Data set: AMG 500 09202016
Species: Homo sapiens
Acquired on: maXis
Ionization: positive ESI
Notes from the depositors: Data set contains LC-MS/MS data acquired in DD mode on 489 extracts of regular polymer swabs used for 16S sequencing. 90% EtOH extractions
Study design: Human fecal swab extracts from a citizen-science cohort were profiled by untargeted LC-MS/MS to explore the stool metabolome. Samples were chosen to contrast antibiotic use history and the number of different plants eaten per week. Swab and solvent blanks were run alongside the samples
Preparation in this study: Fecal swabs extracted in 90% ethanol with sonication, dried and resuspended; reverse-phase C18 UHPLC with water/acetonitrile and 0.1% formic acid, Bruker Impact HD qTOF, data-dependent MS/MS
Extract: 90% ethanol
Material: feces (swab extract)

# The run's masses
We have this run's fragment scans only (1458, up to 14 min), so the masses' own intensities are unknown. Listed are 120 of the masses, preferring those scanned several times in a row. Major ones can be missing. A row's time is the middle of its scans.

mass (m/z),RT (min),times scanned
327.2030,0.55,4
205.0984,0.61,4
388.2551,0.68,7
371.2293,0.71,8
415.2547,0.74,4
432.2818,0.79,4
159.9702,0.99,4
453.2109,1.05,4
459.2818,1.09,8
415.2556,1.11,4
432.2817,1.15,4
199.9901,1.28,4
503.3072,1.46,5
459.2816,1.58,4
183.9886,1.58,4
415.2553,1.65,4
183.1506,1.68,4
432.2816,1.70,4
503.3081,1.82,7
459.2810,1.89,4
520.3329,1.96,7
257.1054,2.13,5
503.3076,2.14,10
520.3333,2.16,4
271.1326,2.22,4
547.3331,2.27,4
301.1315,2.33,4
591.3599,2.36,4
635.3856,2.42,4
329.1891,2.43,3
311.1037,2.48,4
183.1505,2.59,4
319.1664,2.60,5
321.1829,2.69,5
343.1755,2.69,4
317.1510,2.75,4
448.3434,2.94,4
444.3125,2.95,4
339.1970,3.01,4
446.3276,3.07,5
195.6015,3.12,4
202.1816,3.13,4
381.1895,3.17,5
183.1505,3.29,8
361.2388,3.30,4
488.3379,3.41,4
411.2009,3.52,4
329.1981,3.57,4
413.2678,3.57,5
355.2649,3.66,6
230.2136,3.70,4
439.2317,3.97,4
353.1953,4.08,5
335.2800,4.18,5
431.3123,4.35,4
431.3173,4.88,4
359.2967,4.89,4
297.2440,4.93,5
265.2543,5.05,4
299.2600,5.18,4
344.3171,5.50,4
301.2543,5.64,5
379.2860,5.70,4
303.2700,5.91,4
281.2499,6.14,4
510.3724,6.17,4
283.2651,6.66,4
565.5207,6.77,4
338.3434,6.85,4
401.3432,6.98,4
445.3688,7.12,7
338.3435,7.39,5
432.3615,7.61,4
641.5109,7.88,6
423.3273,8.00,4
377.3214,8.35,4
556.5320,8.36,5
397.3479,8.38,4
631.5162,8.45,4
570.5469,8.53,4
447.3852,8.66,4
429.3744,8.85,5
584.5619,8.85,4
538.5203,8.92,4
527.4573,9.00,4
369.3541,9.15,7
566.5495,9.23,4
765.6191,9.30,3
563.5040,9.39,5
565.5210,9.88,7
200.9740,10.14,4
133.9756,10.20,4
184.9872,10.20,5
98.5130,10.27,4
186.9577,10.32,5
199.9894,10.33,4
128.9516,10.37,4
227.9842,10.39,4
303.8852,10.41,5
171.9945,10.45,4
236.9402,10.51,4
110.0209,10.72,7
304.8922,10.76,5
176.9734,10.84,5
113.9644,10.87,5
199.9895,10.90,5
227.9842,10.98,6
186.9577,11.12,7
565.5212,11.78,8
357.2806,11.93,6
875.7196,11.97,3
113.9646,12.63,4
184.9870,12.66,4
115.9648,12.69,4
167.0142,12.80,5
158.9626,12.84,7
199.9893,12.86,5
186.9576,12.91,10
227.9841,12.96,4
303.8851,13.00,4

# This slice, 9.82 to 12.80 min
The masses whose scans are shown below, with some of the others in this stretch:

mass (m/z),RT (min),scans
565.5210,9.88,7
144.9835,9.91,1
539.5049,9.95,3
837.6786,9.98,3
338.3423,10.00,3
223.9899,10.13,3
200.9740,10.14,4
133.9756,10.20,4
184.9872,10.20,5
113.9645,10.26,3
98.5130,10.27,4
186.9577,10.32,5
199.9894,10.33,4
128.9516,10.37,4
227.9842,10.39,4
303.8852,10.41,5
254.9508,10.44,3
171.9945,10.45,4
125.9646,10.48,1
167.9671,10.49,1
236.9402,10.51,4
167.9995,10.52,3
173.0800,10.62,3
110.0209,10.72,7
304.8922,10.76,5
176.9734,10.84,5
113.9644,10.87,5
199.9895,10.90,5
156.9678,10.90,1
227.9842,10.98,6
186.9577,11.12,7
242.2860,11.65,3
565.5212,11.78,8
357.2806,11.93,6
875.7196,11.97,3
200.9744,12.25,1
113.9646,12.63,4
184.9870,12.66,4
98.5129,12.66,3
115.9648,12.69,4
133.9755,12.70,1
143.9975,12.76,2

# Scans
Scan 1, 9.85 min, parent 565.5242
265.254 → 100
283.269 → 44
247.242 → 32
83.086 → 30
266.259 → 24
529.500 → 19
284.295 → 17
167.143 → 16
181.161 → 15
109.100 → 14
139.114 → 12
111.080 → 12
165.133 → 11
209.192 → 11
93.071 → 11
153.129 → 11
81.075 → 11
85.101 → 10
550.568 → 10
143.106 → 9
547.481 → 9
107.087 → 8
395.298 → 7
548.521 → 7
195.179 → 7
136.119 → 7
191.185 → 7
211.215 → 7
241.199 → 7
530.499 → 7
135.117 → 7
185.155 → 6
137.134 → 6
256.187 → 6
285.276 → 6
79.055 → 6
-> Best ion formula, uncertain: C36H69O4+. Confidence 0.87. Likely class: Fatty Acyls.
Fragment ions:
  m/z 529.500 C36H65O2+ (2 H2O lost)
  m/z 265.254 C18H33O+
  m/z 247.242 C18H31+
  m/z 209.192 C14H25O+
  m/z 185.155 C11H21O2+
  m/z 181.161 C12H21O+
  m/z 167.143 C11H19O+
  m/z 153.129 C10H17O+
  m/z 143.106 C8H15O2+
  m/z 137.134 C10H17+
  m/z 135.117 C10H15+
  m/z 111.080 C7H11O+
  m/z 107.087 C8H11+
  m/z 93.071 C7H9+
  m/z 85.101 C6H13+
  m/z 83.086 C6H11+
  m/z 79.055 C6H7+

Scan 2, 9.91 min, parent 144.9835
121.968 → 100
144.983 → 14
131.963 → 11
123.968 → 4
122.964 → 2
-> Best ion formula, uncertain: C5H2N2NaS+. This scan alone may not settle the call. Some main peaks are unassigned, so the spectrum may be mixed.

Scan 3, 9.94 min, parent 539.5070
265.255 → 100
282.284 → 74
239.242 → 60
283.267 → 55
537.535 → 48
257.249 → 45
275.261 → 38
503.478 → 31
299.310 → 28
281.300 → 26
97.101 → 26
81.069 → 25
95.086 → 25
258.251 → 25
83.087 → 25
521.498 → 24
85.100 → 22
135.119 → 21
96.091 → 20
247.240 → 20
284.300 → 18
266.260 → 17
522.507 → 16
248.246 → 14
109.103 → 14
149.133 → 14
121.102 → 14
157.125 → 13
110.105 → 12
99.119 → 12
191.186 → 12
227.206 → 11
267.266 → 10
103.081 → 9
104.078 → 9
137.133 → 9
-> Ion formula C34H67O4+; adduct and structure open.

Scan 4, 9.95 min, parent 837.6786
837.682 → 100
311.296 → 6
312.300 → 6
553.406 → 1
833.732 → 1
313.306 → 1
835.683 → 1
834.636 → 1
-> Best ion formula, uncertain: C48H94NaO9+.

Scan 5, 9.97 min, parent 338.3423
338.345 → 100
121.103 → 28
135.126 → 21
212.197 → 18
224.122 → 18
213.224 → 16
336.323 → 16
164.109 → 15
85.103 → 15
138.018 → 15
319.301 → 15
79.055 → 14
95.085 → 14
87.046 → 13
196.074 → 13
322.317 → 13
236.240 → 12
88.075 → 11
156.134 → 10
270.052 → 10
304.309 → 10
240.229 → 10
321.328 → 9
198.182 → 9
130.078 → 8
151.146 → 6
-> Best ion formula, uncertain: C22H44NO+. This scan alone may not settle the call.

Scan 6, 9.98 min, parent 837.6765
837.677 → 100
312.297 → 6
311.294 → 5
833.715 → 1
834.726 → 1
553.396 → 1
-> Best ion formula, uncertain: C48H94NaO9+.

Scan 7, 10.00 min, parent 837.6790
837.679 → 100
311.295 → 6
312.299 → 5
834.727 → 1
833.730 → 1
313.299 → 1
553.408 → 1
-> Best ion formula, uncertain: C48H94NaO9+. This ion alone may not settle the call.

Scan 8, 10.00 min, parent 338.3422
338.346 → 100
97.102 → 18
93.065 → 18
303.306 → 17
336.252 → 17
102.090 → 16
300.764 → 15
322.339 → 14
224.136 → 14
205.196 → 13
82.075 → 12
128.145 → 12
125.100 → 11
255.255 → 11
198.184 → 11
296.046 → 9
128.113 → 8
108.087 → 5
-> Best ion formula, uncertain: C22H44NO+. This scan alone may not settle the call.

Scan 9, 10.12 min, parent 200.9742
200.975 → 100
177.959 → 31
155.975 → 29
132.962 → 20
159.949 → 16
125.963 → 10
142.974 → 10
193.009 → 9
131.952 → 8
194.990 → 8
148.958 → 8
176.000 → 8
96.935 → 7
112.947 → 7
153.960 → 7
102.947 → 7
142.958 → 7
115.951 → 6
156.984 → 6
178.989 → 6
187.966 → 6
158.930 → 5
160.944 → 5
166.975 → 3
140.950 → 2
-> Likely inorganic or metal-containing ion. This scan alone may not settle the call. Confidence 0.78.

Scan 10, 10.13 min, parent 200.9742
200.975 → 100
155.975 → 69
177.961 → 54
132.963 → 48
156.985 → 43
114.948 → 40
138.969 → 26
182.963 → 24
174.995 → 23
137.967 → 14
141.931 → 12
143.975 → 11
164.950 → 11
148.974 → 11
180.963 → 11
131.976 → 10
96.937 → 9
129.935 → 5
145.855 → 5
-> Likely inorganic or metal-containing ion. Confidence 0.80.

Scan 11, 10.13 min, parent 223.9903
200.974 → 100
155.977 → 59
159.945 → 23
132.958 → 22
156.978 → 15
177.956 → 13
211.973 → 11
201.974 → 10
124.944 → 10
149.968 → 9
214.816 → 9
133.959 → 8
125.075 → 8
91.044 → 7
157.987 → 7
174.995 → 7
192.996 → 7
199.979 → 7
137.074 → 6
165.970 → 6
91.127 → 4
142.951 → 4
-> Likely inorganic or metal-containing ion. This scan alone may not settle the call. Confidence 0.78.

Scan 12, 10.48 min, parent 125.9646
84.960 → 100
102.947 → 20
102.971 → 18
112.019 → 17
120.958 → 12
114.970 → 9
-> Likely inorganic or metal-containing ion. Confidence 0.80.

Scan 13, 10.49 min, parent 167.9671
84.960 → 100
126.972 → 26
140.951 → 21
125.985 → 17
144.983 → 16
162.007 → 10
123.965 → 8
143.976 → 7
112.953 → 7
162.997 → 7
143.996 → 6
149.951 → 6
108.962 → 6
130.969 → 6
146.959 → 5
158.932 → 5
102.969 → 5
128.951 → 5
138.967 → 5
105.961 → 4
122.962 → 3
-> Likely inorganic or metal-containing ion. Confidence 0.80.

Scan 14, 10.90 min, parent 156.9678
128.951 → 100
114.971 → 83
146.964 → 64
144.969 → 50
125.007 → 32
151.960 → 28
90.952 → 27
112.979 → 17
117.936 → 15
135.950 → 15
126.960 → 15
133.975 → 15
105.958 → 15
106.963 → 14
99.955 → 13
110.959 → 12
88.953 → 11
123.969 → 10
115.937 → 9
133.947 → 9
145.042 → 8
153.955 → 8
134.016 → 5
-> Likely inorganic or metal-containing ion. Confidence 0.80.

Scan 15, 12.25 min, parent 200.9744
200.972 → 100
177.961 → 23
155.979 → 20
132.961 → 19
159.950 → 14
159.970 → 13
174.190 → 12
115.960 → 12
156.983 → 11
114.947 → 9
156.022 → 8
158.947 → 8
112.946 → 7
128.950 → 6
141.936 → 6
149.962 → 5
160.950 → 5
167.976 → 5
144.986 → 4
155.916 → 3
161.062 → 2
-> Likely inorganic or metal-containing ion. This scan alone may not settle the call. Confidence 0.78.

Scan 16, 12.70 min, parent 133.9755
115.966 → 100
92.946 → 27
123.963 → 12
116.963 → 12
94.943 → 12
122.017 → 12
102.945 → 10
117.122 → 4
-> Likely inorganic or metal-containing ion. Confidence 0.80.

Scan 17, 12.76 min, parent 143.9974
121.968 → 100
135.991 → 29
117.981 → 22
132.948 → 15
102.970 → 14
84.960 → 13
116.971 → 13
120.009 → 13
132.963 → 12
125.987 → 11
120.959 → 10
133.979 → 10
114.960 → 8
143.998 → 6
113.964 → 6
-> Likely inorganic or metal-containing ion. This scan alone may not settle the call. Confidence 0.77.

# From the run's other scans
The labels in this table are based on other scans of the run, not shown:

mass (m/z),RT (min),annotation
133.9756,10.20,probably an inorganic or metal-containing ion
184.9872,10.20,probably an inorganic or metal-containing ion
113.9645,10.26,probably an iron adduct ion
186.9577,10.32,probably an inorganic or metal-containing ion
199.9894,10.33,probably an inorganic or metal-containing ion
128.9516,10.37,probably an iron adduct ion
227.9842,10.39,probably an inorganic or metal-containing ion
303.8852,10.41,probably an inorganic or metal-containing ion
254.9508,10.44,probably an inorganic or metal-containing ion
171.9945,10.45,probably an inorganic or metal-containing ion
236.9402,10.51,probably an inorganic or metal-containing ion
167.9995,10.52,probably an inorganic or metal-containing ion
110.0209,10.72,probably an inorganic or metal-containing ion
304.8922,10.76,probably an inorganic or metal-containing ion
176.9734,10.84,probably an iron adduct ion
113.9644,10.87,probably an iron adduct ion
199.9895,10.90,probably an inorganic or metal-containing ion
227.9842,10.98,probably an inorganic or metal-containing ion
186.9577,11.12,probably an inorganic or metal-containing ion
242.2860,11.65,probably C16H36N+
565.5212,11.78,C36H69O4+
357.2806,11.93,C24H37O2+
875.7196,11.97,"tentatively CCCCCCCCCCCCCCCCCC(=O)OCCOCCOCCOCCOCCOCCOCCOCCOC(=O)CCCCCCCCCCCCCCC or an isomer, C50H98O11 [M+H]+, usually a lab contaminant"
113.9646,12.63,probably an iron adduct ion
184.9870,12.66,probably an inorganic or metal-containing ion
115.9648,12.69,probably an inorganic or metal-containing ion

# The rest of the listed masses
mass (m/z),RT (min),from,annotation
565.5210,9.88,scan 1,tentatively C36H69O4+
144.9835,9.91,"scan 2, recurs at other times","tentatively C5H2N2NaS+ (the spectrum may be mixed) (perhaps background, or a peak's tail)"
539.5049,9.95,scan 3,probably C34H67O4+
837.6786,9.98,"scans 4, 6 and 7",tentatively C48H94NaO9+
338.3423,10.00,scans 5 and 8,tentatively C22H44NO+
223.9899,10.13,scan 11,probably an inorganic or metal-containing ion
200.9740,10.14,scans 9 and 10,probably an inorganic or metal-containing ion
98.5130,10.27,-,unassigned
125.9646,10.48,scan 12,probably an inorganic or metal-containing ion
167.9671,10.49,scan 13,probably an inorganic or metal-containing ion
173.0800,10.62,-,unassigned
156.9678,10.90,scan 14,probably an inorganic or metal-containing ion
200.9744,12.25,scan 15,probably an inorganic or metal-containing ion
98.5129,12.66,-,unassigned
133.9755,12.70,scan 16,probably an inorganic or metal-containing ion
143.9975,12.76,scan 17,probably an inorganic or metal-containing ion